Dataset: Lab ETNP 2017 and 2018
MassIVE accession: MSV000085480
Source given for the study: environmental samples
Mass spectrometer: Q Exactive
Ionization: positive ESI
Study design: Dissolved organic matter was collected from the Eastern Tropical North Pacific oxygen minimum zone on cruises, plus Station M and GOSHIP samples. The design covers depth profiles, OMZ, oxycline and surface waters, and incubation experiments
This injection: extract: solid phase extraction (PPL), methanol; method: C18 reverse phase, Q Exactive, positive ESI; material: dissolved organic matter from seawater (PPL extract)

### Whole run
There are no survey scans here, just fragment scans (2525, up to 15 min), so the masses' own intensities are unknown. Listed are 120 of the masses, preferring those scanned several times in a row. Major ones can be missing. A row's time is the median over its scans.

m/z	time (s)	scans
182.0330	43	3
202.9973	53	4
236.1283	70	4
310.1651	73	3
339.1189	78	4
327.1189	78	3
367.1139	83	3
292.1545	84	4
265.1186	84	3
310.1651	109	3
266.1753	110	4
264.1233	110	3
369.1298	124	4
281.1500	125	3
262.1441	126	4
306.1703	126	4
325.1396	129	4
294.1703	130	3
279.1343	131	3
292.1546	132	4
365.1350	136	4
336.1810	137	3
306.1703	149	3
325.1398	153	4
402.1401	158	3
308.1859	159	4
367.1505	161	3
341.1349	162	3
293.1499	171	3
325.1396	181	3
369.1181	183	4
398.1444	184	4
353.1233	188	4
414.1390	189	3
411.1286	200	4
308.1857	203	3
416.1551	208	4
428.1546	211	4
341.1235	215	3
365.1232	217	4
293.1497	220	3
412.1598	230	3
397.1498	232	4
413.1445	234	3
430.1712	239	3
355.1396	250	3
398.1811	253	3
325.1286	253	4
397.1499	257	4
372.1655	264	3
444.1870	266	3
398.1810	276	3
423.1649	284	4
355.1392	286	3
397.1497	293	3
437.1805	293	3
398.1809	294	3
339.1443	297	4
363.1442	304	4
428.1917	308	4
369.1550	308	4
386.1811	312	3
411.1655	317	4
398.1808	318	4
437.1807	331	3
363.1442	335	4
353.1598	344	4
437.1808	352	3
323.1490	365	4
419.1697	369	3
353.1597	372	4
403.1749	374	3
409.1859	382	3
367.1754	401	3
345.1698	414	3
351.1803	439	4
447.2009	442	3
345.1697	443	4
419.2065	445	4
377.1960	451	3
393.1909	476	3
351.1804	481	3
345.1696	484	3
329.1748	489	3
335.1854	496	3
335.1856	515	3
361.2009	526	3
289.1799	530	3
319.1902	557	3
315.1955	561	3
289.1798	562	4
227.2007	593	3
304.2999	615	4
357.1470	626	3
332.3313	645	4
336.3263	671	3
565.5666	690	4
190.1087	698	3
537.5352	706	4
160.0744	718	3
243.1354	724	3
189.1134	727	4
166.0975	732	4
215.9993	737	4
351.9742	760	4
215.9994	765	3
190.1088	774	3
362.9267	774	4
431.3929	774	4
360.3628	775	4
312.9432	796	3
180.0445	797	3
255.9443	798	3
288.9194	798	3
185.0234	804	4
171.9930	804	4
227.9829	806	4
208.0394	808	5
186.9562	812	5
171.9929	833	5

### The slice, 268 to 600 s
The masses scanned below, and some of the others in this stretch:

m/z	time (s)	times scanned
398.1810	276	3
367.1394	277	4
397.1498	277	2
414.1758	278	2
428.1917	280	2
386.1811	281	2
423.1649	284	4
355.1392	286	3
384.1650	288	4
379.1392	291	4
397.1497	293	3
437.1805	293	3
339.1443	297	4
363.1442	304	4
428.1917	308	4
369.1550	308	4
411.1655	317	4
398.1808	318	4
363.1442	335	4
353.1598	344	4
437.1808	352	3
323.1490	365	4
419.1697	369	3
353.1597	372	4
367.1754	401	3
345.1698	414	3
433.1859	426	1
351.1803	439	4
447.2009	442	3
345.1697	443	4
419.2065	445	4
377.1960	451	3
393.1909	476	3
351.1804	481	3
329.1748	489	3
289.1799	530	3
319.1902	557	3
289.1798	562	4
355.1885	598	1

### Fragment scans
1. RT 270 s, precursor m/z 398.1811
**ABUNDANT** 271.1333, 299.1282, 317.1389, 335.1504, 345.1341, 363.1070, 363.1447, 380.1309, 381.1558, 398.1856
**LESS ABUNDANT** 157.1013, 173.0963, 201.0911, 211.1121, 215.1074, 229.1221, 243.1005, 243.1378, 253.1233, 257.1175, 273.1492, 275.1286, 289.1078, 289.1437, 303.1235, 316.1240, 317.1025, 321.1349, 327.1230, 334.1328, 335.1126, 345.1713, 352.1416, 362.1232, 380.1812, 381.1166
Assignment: Ion C19H28NO8+, likely [M+NH4]+ of C19H24O8; structure open.
Peak assignments: m/z 157.1013 C12H13+; m/z 173.0963 C12H13O+; m/z 201.0911 C13H13O2+; m/z 211.1121 C15H15O+; m/z 215.1074 C14H15O2+; m/z 229.1221 C15H17O2+; m/z 243.1378 C16H19O2+; m/z 253.1233 C17H17O2+; m/z 257.1175 C16H17O3+; m/z 271.1333 C17H19O3+; m/z 273.1492 C17H21O3+; m/z 275.1286 C16H19O4+; m/z 289.1078 C16H17O5+; m/z 289.1437 C17H21O4+; m/z 299.1282 C18H19O4+; m/z 303.1235 C17H19O5+; m/z 317.1025 C17H17O6+; m/z 317.1389 C18H21O5+; m/z 327.1230 C19H19O5+; m/z 335.1126 C17H19O7+; m/z 335.1504 C18H23O6+; m/z 345.1341 C19H21O6+; m/z 363.1447 C19H23O7+; m/z 381.1558 C19H25O8+; m/z 398.1856 C19H28NO8+ precursor

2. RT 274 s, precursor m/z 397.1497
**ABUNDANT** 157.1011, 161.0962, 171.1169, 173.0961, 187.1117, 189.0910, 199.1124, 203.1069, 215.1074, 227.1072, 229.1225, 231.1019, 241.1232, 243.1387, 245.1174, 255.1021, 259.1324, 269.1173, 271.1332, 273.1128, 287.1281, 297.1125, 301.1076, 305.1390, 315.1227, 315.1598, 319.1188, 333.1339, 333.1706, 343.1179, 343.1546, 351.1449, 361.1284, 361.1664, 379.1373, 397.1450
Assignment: Ion C19H25O9+, likely [M+H]+ of C19H24O9; structure open.
Peak assignments: m/z 157.1011 C12H13+; m/z 161.0962 C11H13O+; m/z 171.1169 C13H15+; m/z 173.0961 C12H13O+; m/z 187.1117 C13H15O+; m/z 189.0910 C12H13O2+; m/z 199.1124 C14H15O+; m/z 203.1069 C13H15O2+; m/z 215.1074 C14H15O2+; m/z 227.1072 C15H15O2+; m/z 229.1225 C15H17O2+; m/z 231.1019 C14H15O3+; m/z 241.1232 C16H17O2+; m/z 243.1387 C16H19O2+; m/z 245.1174 C15H17O3+; m/z 255.1021 C16H15O3+; m/z 259.1324 C16H19O3+; m/z 269.1173 C17H17O3+; m/z 271.1332 C17H19O3+; m/z 273.1128 C16H17O4+; m/z 287.1281 C17H19O4+; m/z 297.1125 C18H17O4+; m/z 301.1076 C17H17O5+; m/z 305.1390 C17H21O5+; m/z 315.1227 C18H19O5+; m/z 319.1188 C17H19O6+; m/z 333.1339 C18H21O6+; m/z 343.1179 C19H19O6+; m/z 351.1449 C18H23O7+; m/z 361.1284 C19H21O7+; m/z 397.1450 C19H25O9+ precursor

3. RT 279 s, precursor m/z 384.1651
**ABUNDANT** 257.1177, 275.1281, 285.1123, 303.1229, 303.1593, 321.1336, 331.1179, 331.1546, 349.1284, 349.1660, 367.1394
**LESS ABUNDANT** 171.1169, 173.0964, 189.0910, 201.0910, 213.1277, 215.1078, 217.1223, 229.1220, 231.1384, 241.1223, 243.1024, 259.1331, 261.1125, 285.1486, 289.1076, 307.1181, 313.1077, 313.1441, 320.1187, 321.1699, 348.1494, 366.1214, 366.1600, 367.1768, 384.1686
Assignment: Ion C18H26NO8+, likely [M+NH4]+ of C18H22O8; structure open.
Peak assignments: m/z 171.1169 C13H15+; m/z 173.0964 C12H13O+; m/z 189.0910 C12H13O2+; m/z 201.0910 C13H13O2+; m/z 213.1277 C15H17O+; m/z 215.1078 C14H15O2+; m/z 217.1223 C14H17O2+; m/z 229.1220 C15H17O2+; m/z 231.1384 C15H19O2+; m/z 241.1223 C16H17O2+; m/z 243.1024 C15H15O3+; m/z 257.1177 C16H17O3+; m/z 259.1331 C16H19O3+; m/z 261.1125 C15H17O4+; m/z 275.1281 C16H19O4+; m/z 285.1123 C17H17O4+; m/z 289.1076 C16H17O5+; m/z 303.1229 C17H19O5+; m/z 307.1181 C16H19O6+; m/z 313.1077 C18H17O5+; m/z 321.1336 C17H21O6+; m/z 331.1179 C18H19O6+; m/z 349.1284 C18H21O7+; m/z 367.1394 C18H23O8+; m/z 384.1686 C18H26NO8+ precursor

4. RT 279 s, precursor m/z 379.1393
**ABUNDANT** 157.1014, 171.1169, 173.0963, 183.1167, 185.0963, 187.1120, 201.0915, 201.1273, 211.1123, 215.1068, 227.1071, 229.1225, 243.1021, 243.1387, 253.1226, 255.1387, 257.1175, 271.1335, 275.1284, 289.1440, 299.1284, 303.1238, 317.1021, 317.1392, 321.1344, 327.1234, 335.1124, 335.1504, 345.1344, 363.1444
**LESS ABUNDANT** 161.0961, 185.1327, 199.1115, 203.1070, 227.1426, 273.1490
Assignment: Best ion formula, uncertain: C19H23O8+.
Peak assignments: m/z 157.1014 C12H13+; m/z 161.0961 C11H13O+; m/z 171.1169 C13H15+; m/z 173.0963 C12H13O+; m/z 183.1167 C14H15+; m/z 185.0963 C13H13O+; m/z 185.1327 C14H17+; m/z 187.1120 C13H15O+; m/z 199.1115 C14H15O+; m/z 201.0915 C13H13O2+; m/z 201.1273 C14H17O+; m/z 203.1070 C13H15O2+; m/z 211.1123 C15H15O+; m/z 215.1068 C14H15O2+; m/z 227.1071 C15H15O2+; m/z 227.1426 C16H19O+; m/z 229.1225 C15H17O2+; m/z 243.1021 C15H15O3+; m/z 243.1387 C16H19O2+; m/z 253.1226 C17H17O2+; m/z 255.1387 C17H19O2+; m/z 257.1175 C16H17O3+; m/z 271.1335 C17H19O3+; m/z 273.1490 C17H21O3+; m/z 275.1284 C16H19O4+; m/z 289.1440 C17H21O4+; m/z 299.1284 C18H19O4+; m/z 303.1238 C17H19O5+; m/z 317.1021 C17H17O6+; m/z 317.1392 C18H21O5+; m/z 321.1344 C17H21O6+; m/z 335.1124 C17H19O7+

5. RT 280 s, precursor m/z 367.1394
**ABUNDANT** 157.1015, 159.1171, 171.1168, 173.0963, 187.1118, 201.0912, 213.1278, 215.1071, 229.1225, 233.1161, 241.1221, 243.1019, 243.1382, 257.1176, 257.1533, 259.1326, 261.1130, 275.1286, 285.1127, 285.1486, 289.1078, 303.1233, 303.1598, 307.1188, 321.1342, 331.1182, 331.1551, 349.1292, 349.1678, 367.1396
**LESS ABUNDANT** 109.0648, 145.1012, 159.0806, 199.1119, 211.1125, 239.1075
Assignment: Ion formula C18H23O8+; adduct and structure open.
Peak assignments: m/z 109.0648 C7H9O+; m/z 145.1012 C11H13+; m/z 157.1015 C12H13+; m/z 159.0806 C11H11O+; m/z 159.1171 C12H15+; m/z 171.1168 C13H15+; m/z 173.0963 C12H13O+; m/z 187.1118 C13H15O+; m/z 199.1119 C14H15O+; m/z 201.0912 C13H13O2+; m/z 211.1125 C15H15O+; m/z 213.1278 C15H17O+; m/z 215.1071 C14H15O2+; m/z 229.1225 C15H17O2+; m/z 239.1075 C16H15O2+; m/z 241.1221 C16H17O2+; m/z 243.1019 C15H15O3+; m/z 243.1382 C16H19O2+; m/z 257.1176 C16H17O3+; m/z 259.1326 C16H19O3+; m/z 261.1130 C15H17O4+; m/z 275.1286 C16H19O4+; m/z 285.1127 C17H17O4+; m/z 289.1078 C16H17O5+; m/z 303.1233 C17H19O5+; m/z 307.1188 C16H19O6+; m/z 321.1342 C17H21O6+; m/z 331.1182 C18H19O6+; m/z 349.1292 C18H21O7+; m/z 367.1396 C18H23O8+ precursor

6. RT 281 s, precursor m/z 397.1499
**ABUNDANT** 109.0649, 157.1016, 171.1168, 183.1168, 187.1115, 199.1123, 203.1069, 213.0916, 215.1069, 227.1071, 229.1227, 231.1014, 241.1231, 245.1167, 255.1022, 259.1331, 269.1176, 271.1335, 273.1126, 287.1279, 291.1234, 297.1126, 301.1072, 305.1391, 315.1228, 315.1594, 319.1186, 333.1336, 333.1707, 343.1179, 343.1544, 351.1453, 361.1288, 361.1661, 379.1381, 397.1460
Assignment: Ion formula C19H25O9+; adduct and structure open.
Peak assignments: m/z 109.0649 C7H9O+; m/z 157.1016 C12H13+; m/z 171.1168 C13H15+; m/z 183.1168 C14H15+; m/z 187.1115 C13H15O+; m/z 199.1123 C14H15O+; m/z 203.1069 C13H15O2+; m/z 213.0916 C14H13O2+; m/z 215.1069 C14H15O2+; m/z 227.1071 C15H15O2+; m/z 229.1227 C15H17O2+; m/z 231.1014 C14H15O3+; m/z 241.1231 C16H17O2+; m/z 245.1167 C15H17O3+; m/z 255.1022 C16H15O3+; m/z 259.1331 C16H19O3+; m/z 269.1176 C17H17O3+; m/z 271.1335 C17H19O3+; m/z 273.1126 C16H17O4+; m/z 287.1279 C17H19O4+; m/z 291.1234 C16H19O5+; m/z 297.1126 C18H17O4+; m/z 301.1072 C17H17O5+; m/z 305.1391 C17H21O5+; m/z 315.1228 C18H19O5+; m/z 319.1186 C17H19O6+; m/z 333.1336 C18H21O6+; m/z 343.1179 C19H19O6+; m/z 351.1453 C18H23O7+; m/z 361.1288 C19H21O7+; m/z 379.1381 C19H23O8+; m/z 397.1460 C19H25O9+ precursor

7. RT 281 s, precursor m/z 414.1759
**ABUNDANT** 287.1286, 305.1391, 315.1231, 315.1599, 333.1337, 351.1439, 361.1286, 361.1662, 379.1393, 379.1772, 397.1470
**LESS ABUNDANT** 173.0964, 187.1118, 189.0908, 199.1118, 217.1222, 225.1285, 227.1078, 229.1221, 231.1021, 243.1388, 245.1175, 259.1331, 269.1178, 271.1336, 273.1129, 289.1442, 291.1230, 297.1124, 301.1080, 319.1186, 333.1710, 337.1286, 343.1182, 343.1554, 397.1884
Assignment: Ion C19H28NO9+, likely [M+NH4]+ of C19H24O9; structure open.
Peak assignments: m/z 173.0964 C12H13O+; m/z 187.1118 C13H15O+; m/z 189.0908 C12H13O2+; m/z 199.1118 C14H15O+; m/z 217.1222 C14H17O2+; m/z 225.1285 C16H17O+; m/z 227.1078 C15H15O2+; m/z 229.1221 C15H17O2+; m/z 231.1021 C14H15O3+; m/z 243.1388 C16H19O2+; m/z 245.1175 C15H17O3+; m/z 259.1331 C16H19O3+; m/z 269.1178 C17H17O3+; m/z 271.1336 C17H19O3+; m/z 273.1129 C16H17O4+; m/z 287.1286 C17H19O4+; m/z 289.1442 C17H21O4+; m/z 291.1230 C16H19O5+; m/z 297.1124 C18H17O4+; m/z 301.1080 C17H17O5+; m/z 305.1391 C17H21O5+; m/z 315.1231 C18H19O5+; m/z 319.1186 C17H19O6+; m/z 333.1337 C18H21O6+; m/z 337.1286 C17H21O7+; m/z 343.1182 C19H19O6+; m/z 351.1439 C18H23O7+; m/z 361.1286 C19H21O7+; m/z 379.1393 C19H23O8+

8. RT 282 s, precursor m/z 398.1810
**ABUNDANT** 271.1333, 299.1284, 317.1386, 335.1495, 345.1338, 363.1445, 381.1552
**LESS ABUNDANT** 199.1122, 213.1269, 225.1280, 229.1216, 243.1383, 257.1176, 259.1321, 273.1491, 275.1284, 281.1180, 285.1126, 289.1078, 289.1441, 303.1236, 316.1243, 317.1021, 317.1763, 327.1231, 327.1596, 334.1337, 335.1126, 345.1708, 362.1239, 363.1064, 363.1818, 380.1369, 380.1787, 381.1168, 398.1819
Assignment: Ion C19H28NO8+, likely [M+NH4]+ of C19H24O8; structure open.
Peak assignments: m/z 199.1122 C14H15O+; m/z 213.1269 C15H17O+; m/z 225.1280 C16H17O+; m/z 229.1216 C15H17O2+; m/z 243.1383 C16H19O2+; m/z 257.1176 C16H17O3+; m/z 259.1321 C16H19O3+; m/z 271.1333 C17H19O3+; m/z 273.1491 C17H21O3+; m/z 275.1284 C16H19O4+; m/z 281.1180 C18H17O3+; m/z 285.1126 C17H17O4+; m/z 289.1078 C16H17O5+; m/z 289.1441 C17H21O4+; m/z 299.1284 C18H19O4+; m/z 303.1236 C17H19O5+; m/z 317.1021 C17H17O6+; m/z 317.1386 C18H21O5+; m/z 327.1231 C19H19O5+; m/z 335.1126 C17H19O7+; m/z 335.1495 C18H23O6+; m/z 345.1338 C19H21O6+; m/z 363.1445 C19H23O7+; m/z 381.1552 C19H25O8+; m/z 398.1819 C19H28NO8+ precursor

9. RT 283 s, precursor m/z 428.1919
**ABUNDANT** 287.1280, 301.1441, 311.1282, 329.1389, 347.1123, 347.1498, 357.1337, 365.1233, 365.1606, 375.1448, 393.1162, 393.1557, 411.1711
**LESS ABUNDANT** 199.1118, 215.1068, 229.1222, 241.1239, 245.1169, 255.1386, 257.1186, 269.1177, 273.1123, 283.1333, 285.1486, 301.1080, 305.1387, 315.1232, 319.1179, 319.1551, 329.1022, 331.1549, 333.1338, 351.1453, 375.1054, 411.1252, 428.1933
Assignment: Ion C20H30NO9+, likely [M+NH4]+ of C20H26O9; structure open.
Peak assignments: m/z 199.1118 C14H15O+; m/z 215.1068 C14H15O2+; m/z 229.1222 C15H17O2+; m/z 245.1169 C15H17O3+; m/z 255.1386 C17H19O2+; m/z 269.1177 C17H17O3+; m/z 283.1333 C18H19O3+; m/z 285.1486 C18H21O3+; m/z 287.1280 C17H19O4+; m/z 301.1080 C17H17O5+; m/z 301.1441 C18H21O4+; m/z 305.1387 C17H21O5+; m/z 311.1282 C19H19O4+; m/z 315.1232 C18H19O5+; m/z 319.1179 C17H19O6+; m/z 319.1551 C18H23O5+; m/z 329.1022 C18H17O6+; m/z 329.1389 C19H21O5+; m/z 331.1549 C19H23O5+; m/z 333.1338 C18H21O6+; m/z 347.1123 C18H19O7+; m/z 347.1498 C19H23O6+; m/z 351.1453 C18H23O7+; m/z 357.1337 C20H21O6+; m/z 365.1233 C18H21O8+; m/z 365.1606 C19H25O7+; m/z 375.1448 C20H23O7+; m/z 393.1557 C20H25O8+; m/z 428.1933 C20H30NO9+ precursor

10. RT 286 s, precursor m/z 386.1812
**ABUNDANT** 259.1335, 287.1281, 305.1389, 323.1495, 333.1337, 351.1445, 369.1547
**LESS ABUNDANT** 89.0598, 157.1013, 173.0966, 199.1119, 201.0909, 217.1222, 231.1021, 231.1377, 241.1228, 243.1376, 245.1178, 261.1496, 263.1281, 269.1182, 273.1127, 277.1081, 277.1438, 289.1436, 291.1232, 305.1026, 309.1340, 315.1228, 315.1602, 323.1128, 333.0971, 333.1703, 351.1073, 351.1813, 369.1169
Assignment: Ion C18H28NO8+, likely [M+NH4]+ of C18H24O8; structure open.
Peak assignments: m/z 89.0598 C4H9O2+; m/z 157.1013 C12H13+; m/z 173.0966 C12H13O+; m/z 199.1119 C14H15O+; m/z 201.0909 C13H13O2+; m/z 217.1222 C14H17O2+; m/z 231.1377 C15H19O2+; m/z 241.1228 C16H17O2+; m/z 243.1376 C16H19O2+; m/z 245.1178 C15H17O3+; m/z 259.1335 C16H19O3+; m/z 261.1496 C16H21O3+; m/z 263.1281 C15H19O4+; m/z 269.1182 C17H17O3+; m/z 273.1127 C16H17O4+; m/z 277.1081 C15H17O5+; m/z 277.1438 C16H21O4+; m/z 287.1281 C17H19O4+; m/z 289.1436 C17H21O4+; m/z 291.1232 C16H19O5+; m/z 305.1026 C16H17O6+; m/z 305.1389 C17H21O5+; m/z 309.1340 C16H21O6+; m/z 315.1228 C18H19O5+; m/z 323.1128 C16H19O7+; m/z 323.1495 C17H23O6+; m/z 333.1337 C18H21O6+; m/z 351.1445 C18H23O7+; m/z 369.1547 C18H25O8+

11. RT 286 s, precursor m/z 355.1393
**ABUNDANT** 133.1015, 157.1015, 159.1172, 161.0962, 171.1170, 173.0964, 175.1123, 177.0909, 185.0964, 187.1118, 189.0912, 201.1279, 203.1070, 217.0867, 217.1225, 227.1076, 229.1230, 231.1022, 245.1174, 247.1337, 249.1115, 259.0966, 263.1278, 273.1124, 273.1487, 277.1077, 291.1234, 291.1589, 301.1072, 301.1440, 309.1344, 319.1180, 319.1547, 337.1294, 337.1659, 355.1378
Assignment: Ion C17H23O8+, likely [M+H]+ of C17H22O8; structure open.
Peak assignments: m/z 133.1015 C10H13+; m/z 157.1015 C12H13+; m/z 159.1172 C12H15+; m/z 161.0962 C11H13O+; m/z 171.1170 C13H15+; m/z 173.0964 C12H13O+; m/z 175.1123 C12H15O+; m/z 177.0909 C11H13O2+; m/z 185.0964 C13H13O+; m/z 187.1118 C13H15O+; m/z 189.0912 C12H13O2+; m/z 201.1279 C14H17O+; m/z 203.1070 C13H15O2+; m/z 217.0867 C13H13O3+; m/z 217.1225 C14H17O2+; m/z 227.1076 C15H15O2+; m/z 229.1230 C15H17O2+; m/z 231.1022 C14H15O3+; m/z 245.1174 C15H17O3+; m/z 247.1337 C15H19O3+; m/z 249.1115 C14H17O4+; m/z 259.0966 C15H15O4+; m/z 263.1278 C15H19O4+; m/z 273.1124 C16H17O4+; m/z 277.1077 C15H17O5+; m/z 291.1234 C16H19O5+; m/z 301.1072 C17H17O5+; m/z 309.1344 C16H21O6+; m/z 319.1180 C17H19O6+; m/z 337.1294 C17H21O7+; m/z 355.1378 C17H23O8+ precursor

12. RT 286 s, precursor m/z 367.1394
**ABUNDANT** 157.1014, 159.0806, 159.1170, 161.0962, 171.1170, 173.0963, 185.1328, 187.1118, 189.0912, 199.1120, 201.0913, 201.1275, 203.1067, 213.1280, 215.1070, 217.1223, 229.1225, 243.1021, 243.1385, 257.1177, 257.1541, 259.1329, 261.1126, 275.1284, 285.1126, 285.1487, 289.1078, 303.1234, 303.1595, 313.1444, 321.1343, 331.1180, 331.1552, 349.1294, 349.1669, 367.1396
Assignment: Ion formula C18H23O8+; adduct and structure open.
Peak assignments: m/z 157.1014 C12H13+; m/z 159.0806 C11H11O+; m/z 159.1170 C12H15+; m/z 161.0962 C11H13O+; m/z 171.1170 C13H15+; m/z 173.0963 C12H13O+; m/z 185.1328 C14H17+; m/z 187.1118 C13H15O+; m/z 189.0912 C12H13O2+; m/z 199.1120 C14H15O+; m/z 201.0913 C13H13O2+; m/z 201.1275 C14H17O+; m/z 203.1067 C13H15O2+; m/z 213.1280 C15H17O+; m/z 215.1070 C14H15O2+; m/z 217.1223 C14H17O2+; m/z 229.1225 C15H17O2+; m/z 243.1021 C15H15O3+; m/z 243.1385 C16H19O2+; m/z 257.1177 C16H17O3+; m/z 259.1329 C16H19O3+; m/z 261.1126 C15H17O4+; m/z 275.1284 C16H19O4+; m/z 285.1126 C17H17O4+; m/z 289.1078 C16H17O5+; m/z 303.1234 C17H19O5+; m/z 321.1343 C17H21O6+; m/z 331.1180 C18H19O6+; m/z 349.1294 C18H21O7+; m/z 367.1396 C18H23O8+ precursor

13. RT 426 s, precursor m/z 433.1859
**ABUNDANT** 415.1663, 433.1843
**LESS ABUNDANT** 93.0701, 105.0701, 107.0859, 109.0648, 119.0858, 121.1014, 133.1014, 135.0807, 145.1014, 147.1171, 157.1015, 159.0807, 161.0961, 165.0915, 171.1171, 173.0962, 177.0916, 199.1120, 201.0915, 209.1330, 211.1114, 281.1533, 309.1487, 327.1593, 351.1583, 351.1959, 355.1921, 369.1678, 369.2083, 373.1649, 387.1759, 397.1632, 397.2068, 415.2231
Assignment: Ion C23H29O8+, likely [M+H]+ of C23H28O8; structure open. A better scan would help confirm this.
Peak assignments: m/z 93.0701 C7H9+; m/z 105.0701 C8H9+; m/z 107.0859 C8H11+; m/z 109.0648 C7H9O+; m/z 119.0858 C9H11+; m/z 121.1014 C9H13+; m/z 133.1014 C10H13+; m/z 135.0807 C9H11O+; m/z 145.1014 C11H13+; m/z 147.1171 C11H15+; m/z 157.1015 C12H13+; m/z 159.0807 C11H11O+; m/z 161.0961 C11H13O+; m/z 165.0915 C10H13O2+; m/z 171.1171 C13H15+; m/z 173.0962 C12H13O+; m/z 177.0916 C11H13O2+; m/z 199.1120 C14H15O+; m/z 201.0915 C13H13O2+; m/z 209.1330 C16H17+; m/z 211.1114 C15H15O+; m/z 281.1533 C19H21O2+; m/z 309.1487 C20H21O3+; m/z 327.1593 C20H23O4+; m/z 351.1583 C22H23O4+; m/z 373.1649 C21H25O6+; m/z 433.1843 C23H29O8+ precursor

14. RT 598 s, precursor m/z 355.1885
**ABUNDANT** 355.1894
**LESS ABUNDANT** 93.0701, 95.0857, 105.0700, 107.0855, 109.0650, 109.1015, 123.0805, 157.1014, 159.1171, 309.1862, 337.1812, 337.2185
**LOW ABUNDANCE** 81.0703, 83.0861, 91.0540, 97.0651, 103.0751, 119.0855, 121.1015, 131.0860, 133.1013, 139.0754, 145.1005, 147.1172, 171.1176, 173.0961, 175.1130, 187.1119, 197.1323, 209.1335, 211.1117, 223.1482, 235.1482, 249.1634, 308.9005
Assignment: Best ion formula, uncertain: C20H28NaO4+.
Peak assignments: m/z 81.0703 C6H9+; m/z 83.0861 C6H11+; m/z 91.0540 C7H7+; m/z 93.0701 C7H9+; m/z 95.0857 C7H11+; m/z 97.0651 C6H9O+; m/z 103.0751 C5H11O2+; m/z 105.0700 C8H9+; m/z 107.0855 C8H11+; m/z 109.0650 C7H9O+; m/z 109.1015 C8H13+; m/z 119.0855 C9H11+; m/z 121.1015 C9H13+; m/z 123.0805 C8H11O+; m/z 131.0860 C10H11+; m/z 133.1013 C10H13+; m/z 139.0754 C8H11O2+; m/z 145.1005 C11H13+; m/z 147.1172 C11H15+; m/z 157.1014 C12H13+; m/z 159.1171 C12H15+; m/z 171.1176 C13H15+; m/z 173.0961 C12H13O+; m/z 187.1119 C13H15O+; m/z 197.1323 C15H17+; m/z 209.1335 C16H17+; m/z 211.1117 C15H15O+; m/z 223.1482 C17H19+; m/z 235.1482 C18H19+; m/z 249.1634 C19H21+; m/z 355.1894 C20H28NaO4+ precursor

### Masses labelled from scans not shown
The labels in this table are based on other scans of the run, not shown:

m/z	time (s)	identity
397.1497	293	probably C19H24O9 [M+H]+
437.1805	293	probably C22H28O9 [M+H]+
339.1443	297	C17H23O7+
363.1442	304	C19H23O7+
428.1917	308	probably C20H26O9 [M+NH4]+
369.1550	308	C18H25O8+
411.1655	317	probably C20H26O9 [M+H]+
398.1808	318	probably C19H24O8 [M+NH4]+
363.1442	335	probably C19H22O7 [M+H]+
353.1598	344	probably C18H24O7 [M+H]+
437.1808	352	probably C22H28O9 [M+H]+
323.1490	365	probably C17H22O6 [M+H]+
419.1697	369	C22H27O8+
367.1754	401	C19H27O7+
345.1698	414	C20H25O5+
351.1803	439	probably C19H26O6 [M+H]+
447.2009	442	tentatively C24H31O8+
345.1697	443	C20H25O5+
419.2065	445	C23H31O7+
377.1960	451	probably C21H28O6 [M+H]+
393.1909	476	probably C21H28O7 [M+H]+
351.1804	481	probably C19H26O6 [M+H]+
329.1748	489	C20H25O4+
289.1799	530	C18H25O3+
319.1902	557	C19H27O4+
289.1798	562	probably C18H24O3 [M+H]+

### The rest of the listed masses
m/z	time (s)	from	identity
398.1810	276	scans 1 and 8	probably C19H24O8 [M+NH4]+
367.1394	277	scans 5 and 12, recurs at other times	C18H23O8+ (perhaps background, or a peak's tail)
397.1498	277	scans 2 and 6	probably C19H24O9 [M+H]+
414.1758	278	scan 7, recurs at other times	probably C19H24O9 [M+NH4]+ (perhaps background, or a peak's tail)
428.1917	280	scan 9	probably C20H26O9 [M+NH4]+
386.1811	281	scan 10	probably C18H24O8 [M+NH4]+
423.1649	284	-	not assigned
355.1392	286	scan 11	probably C17H22O8 [M+H]+
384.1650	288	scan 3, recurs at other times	probably C18H22O8 [M+NH4]+ (perhaps background, or a peak's tail)
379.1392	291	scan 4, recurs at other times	tentatively C19H23O8+ (perhaps background, or a peak's tail)
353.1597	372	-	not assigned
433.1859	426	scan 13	probably C23H28O8 [M+H]+
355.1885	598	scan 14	tentatively C20H28NaO4+